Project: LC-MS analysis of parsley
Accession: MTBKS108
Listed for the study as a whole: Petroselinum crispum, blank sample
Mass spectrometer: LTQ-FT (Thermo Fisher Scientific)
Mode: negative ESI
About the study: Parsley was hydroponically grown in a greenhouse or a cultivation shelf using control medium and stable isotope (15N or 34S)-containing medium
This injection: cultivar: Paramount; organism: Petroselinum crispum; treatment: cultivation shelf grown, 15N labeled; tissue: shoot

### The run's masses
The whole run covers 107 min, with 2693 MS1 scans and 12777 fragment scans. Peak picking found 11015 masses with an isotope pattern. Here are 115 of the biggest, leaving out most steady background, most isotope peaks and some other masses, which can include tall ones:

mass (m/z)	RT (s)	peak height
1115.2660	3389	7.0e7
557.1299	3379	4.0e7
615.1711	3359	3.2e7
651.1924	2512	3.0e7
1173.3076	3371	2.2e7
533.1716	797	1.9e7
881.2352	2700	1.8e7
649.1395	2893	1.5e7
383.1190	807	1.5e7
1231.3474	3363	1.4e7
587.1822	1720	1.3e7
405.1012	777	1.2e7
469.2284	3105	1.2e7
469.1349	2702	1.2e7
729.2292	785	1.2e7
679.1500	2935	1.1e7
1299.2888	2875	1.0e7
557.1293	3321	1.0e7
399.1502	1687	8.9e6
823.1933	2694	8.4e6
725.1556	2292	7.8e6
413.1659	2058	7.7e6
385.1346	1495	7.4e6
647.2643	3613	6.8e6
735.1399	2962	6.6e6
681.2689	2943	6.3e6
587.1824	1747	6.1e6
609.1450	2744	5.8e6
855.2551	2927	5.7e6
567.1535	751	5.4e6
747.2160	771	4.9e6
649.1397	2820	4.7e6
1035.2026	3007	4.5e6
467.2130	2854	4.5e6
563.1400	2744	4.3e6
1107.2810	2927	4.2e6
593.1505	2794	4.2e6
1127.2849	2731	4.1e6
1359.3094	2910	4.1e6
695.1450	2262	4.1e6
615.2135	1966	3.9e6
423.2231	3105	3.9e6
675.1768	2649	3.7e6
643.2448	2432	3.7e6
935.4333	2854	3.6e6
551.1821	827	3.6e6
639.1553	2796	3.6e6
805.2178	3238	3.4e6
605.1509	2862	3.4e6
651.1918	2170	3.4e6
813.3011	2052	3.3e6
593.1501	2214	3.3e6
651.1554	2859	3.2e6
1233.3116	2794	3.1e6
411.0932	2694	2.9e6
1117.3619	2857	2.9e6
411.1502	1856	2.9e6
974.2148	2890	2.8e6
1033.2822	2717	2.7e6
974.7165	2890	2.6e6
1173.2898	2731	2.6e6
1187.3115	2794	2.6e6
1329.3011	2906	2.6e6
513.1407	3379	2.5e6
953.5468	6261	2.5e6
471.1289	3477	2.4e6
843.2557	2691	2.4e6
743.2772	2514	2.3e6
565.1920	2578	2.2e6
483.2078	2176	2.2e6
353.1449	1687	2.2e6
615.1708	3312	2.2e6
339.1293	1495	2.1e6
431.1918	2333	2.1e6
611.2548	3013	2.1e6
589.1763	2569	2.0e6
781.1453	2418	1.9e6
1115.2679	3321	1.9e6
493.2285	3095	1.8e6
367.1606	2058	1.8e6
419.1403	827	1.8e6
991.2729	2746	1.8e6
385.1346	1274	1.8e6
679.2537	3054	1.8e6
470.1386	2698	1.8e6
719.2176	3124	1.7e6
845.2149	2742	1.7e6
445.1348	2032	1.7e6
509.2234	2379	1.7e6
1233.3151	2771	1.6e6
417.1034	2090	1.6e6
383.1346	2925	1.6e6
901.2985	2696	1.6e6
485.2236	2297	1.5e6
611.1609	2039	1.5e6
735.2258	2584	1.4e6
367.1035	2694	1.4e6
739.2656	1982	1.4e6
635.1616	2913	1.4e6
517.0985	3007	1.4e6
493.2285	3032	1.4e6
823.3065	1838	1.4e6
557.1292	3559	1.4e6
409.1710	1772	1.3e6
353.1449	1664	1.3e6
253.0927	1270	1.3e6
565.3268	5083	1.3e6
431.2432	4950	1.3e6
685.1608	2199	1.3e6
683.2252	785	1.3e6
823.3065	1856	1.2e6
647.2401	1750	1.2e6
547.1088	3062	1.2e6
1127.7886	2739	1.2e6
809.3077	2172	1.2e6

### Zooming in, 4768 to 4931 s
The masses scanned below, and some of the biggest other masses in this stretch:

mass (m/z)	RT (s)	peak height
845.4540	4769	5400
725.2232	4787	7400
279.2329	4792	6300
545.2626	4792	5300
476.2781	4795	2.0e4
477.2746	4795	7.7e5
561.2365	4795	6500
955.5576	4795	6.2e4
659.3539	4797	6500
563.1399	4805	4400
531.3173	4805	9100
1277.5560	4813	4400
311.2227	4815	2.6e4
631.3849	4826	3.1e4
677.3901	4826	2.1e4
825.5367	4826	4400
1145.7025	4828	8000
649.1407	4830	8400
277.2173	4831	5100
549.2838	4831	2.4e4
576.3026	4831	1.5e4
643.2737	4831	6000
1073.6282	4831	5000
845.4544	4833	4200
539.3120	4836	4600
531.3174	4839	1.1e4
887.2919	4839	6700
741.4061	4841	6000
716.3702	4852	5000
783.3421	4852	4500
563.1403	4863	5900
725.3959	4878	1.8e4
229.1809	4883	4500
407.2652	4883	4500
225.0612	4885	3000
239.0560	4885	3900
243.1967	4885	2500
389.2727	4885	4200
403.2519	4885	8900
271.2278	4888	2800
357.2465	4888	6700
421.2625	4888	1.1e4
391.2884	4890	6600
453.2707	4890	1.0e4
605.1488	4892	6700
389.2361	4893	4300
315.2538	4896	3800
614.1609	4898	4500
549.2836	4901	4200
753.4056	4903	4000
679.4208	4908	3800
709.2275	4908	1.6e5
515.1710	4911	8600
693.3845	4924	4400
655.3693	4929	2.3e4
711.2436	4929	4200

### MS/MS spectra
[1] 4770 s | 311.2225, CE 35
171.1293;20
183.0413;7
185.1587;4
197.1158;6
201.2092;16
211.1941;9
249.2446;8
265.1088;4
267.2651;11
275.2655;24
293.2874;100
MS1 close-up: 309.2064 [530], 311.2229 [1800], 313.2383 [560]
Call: Tentative composition C18H31O4-. Much of the strong signal is not assigned to this ion.

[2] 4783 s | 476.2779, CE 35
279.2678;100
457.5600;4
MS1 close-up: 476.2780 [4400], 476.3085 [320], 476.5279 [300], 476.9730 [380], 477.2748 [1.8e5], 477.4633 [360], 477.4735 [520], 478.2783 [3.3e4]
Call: Composition C23H43NO7P-; not identified further. A better scan would help confirm this.

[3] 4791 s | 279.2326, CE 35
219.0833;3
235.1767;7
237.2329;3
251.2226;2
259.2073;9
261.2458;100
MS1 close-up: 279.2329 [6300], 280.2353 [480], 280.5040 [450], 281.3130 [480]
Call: Tentative composition C18H31O2-. Much of the strong signal is not assigned to this ion.

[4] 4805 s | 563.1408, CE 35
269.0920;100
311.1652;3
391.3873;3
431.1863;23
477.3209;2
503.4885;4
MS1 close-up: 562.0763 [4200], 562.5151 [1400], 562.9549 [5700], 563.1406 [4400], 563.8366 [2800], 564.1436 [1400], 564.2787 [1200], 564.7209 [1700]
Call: Tentative composition C26H27O14-. A better scan would help confirm this. Much of the strong signal is not assigned to this ion. The spectrum may be mixed.

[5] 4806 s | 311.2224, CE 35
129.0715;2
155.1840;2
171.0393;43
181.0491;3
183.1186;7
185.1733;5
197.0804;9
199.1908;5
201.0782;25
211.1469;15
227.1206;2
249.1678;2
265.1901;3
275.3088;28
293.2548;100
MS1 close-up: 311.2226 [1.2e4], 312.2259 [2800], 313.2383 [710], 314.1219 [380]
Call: Tentative composition C18H31O4-. Much of the strong signal is not assigned to this ion.

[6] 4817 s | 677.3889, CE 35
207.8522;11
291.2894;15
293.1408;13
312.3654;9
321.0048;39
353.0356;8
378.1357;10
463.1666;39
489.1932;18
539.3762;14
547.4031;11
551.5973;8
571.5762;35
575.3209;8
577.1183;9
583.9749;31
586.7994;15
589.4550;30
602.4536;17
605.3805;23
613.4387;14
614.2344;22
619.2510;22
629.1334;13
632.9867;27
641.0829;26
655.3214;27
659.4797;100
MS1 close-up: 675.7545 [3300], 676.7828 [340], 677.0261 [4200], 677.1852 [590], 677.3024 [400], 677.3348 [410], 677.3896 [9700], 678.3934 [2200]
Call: Tentative composition C37H57O11-. A better scan would help confirm this. Much of the strong signal is not assigned to this ion.

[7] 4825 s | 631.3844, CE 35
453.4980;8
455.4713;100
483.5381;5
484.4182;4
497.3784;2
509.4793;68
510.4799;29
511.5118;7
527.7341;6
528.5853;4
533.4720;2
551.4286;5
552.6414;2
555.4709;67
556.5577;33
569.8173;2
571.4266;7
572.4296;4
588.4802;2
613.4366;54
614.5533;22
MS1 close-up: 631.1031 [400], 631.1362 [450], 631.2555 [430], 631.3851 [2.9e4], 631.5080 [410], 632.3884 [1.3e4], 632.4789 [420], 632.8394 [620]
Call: Tentative composition C36H55O9-. This ion alone may not settle the call. Much of the strong signal is not assigned to this ion.

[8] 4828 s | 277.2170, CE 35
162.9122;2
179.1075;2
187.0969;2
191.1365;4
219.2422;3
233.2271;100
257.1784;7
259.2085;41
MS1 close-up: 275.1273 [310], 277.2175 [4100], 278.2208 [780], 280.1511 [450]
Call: Ion C18H29O2-, likely [M-H]- of C18H30O2; structure open. Estimated probability 0.92.
Annotated peaks:
- 233.2271 C17H29-

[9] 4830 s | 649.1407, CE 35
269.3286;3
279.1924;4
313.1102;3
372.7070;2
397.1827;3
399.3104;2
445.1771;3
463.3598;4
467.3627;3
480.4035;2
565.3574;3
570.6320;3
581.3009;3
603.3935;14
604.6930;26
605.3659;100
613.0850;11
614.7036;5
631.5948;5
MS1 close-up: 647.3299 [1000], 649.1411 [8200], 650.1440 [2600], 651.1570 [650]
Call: Tentative composition C29H29O17-. Much of the strong signal is not assigned to this ion.

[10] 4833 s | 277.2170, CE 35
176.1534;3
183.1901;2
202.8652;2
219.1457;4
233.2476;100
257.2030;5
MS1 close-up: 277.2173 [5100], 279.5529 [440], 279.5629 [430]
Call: Tentative composition C18H29O2-. A better scan would help confirm this. Much of the strong signal is not assigned to this ion.

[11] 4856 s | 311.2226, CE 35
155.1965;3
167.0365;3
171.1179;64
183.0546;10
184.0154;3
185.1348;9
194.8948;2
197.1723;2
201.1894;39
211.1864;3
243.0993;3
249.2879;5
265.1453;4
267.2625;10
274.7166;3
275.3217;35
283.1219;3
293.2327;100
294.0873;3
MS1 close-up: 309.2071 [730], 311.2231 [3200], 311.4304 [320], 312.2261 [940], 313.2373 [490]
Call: Tentative composition C18H31O4-. Much of the strong signal is not assigned to this ion.

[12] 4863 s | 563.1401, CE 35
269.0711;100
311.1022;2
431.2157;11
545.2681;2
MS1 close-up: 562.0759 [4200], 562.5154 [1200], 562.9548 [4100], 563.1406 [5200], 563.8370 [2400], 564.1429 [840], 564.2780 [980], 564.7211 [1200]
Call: Composition C26H27O14-; not identified further. A better scan would help confirm this. Much of the strong signal is not assigned to this ion. The spectrum may be mixed.

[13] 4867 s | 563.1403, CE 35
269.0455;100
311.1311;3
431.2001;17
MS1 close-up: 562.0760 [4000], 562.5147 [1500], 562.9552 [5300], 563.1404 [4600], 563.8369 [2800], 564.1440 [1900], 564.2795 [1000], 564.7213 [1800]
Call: Ion C26H27O14-, likely [M-H]- of C26H28O14; structure open. Estimated probability 0.93.
Annotated peaks:
- 269.0455 C15H9O5-

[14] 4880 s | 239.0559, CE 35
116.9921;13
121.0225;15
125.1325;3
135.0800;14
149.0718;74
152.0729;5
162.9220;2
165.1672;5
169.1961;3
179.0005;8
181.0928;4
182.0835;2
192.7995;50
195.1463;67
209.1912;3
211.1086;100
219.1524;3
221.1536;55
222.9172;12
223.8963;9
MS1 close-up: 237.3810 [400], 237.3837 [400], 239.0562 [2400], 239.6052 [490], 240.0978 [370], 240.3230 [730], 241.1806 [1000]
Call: Tentative composition C11H11O6-. A better scan would help confirm this. Much of the strong signal is not assigned to this ion.

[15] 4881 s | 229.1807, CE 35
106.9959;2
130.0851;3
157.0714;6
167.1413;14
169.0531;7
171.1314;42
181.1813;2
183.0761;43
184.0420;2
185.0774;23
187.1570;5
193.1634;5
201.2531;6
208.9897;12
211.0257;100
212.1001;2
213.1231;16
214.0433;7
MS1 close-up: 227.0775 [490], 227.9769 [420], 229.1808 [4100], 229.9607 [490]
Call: Tentative composition C13H25O3-. A better scan would help confirm this. Much of the strong signal is not assigned to this ion.

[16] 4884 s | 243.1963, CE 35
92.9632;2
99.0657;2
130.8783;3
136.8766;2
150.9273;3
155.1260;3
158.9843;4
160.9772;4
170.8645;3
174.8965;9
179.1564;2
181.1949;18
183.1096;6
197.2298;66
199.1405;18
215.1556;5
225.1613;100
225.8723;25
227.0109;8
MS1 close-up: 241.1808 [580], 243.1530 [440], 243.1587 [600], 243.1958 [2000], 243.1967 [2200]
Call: Tentative composition C14H27O3-. Much of the strong signal is not assigned to this ion. The spectrum may be mixed.

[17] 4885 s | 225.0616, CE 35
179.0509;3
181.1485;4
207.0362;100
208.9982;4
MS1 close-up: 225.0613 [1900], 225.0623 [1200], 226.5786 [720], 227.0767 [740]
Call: Composition C7H13O8-; not identified further. A better scan would help confirm this. Much of the strong signal is not assigned to this ion.

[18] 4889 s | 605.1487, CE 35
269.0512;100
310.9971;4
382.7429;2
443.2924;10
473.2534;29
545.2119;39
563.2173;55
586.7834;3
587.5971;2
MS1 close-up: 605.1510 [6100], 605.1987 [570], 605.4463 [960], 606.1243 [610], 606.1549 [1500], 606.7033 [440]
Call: Tentative composition C28H29O15-. Much of the strong signal is not assigned to this ion.

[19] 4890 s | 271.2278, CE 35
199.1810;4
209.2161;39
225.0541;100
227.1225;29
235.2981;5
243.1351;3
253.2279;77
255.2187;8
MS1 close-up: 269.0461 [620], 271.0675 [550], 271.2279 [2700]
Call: Tentative composition C16H31O3-. A better scan would help confirm this. Much of the strong signal is not assigned to this ion.

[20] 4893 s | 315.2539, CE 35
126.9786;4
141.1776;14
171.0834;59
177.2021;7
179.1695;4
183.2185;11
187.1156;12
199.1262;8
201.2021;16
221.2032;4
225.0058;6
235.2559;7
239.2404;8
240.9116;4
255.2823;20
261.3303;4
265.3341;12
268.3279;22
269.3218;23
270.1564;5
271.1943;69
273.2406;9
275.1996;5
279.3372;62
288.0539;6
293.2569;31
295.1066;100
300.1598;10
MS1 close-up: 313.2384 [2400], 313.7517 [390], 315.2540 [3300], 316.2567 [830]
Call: Tentative composition C18H35O4-. Much of the strong signal is not assigned to this ion.

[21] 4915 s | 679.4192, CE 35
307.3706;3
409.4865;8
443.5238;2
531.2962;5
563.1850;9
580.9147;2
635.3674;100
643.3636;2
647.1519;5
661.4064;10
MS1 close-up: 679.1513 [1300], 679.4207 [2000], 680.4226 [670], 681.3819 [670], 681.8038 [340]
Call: Tentative formulas, best first: C43H53F2N4O- 0.71; C36H59N2O10- 0.12. Under C43H53F2N4O-: assigned product ions: 661.4064 C43H51F2N4-, 531.2962 C32H37F2N4O-.

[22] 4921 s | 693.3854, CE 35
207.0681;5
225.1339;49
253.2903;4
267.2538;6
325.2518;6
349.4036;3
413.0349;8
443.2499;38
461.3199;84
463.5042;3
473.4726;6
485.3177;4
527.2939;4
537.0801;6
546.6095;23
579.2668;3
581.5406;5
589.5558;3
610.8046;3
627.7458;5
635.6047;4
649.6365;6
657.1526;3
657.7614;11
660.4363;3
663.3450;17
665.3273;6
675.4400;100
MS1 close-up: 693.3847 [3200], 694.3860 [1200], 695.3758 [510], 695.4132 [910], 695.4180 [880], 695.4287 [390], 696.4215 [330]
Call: Tentative composition C37H57O12-. Much of the strong signal is not assigned to this ion.

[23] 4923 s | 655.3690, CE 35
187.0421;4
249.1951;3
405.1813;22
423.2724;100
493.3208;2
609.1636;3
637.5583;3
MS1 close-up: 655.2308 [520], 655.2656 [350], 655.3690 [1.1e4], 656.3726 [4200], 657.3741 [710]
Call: Tentative composition C34H55O12-. A better scan would help confirm this.

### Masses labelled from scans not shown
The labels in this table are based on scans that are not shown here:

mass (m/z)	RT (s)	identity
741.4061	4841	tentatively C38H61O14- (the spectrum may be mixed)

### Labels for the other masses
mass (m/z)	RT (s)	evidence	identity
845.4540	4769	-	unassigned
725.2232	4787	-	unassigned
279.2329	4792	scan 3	tentatively C18H31O2- (the spectrum may be mixed)
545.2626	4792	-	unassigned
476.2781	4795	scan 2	probably C23H43NO7P-
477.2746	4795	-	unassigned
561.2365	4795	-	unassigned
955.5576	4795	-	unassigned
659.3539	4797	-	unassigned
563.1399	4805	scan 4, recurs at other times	tentatively C26H27O14- (the spectrum may be mixed) (perhaps background, or a peak's tail)
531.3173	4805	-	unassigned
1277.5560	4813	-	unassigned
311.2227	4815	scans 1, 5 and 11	tentatively C18H31O4- (the spectrum may be mixed)
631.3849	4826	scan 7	tentatively C36H55O9- (the spectrum may be mixed)
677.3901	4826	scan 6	tentatively C37H57O11- (the spectrum may be mixed)
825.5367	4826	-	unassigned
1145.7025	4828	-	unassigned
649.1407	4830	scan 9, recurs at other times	tentatively C29H29O17- (the spectrum may be mixed) (perhaps background, or a peak's tail)
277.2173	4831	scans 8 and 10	probably C18H30O2 [M-H]-
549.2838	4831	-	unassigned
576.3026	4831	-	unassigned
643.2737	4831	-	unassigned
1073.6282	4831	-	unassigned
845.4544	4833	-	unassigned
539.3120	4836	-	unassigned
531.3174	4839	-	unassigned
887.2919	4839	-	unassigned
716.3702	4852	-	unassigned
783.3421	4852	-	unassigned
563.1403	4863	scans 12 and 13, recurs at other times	probably C26H28O14 [M-H]- (perhaps background, or a peak's tail)
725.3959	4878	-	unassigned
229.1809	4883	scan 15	tentatively C13H25O3- (the spectrum may be mixed)
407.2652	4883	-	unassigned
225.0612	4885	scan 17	probably C7H13O8- (the spectrum may be mixed)
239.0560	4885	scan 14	tentatively C11H11O6- (the spectrum may be mixed)
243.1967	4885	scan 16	tentatively C14H27O3- (the spectrum may be mixed)
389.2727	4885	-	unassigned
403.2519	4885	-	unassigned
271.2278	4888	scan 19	tentatively C16H31O3- (the spectrum may be mixed)
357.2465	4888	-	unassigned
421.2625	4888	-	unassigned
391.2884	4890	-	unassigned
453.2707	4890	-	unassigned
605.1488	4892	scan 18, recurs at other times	tentatively C28H29O15- (the spectrum may be mixed) (perhaps background, or a peak's tail)
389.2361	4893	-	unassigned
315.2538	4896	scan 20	tentatively C18H35O4- (the spectrum may be mixed)
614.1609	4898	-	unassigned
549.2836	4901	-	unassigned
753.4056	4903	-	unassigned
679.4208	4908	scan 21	unassigned
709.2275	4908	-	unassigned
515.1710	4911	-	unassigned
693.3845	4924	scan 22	tentatively C37H57O12- (the spectrum may be mixed)
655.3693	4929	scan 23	tentatively C34H55O12-
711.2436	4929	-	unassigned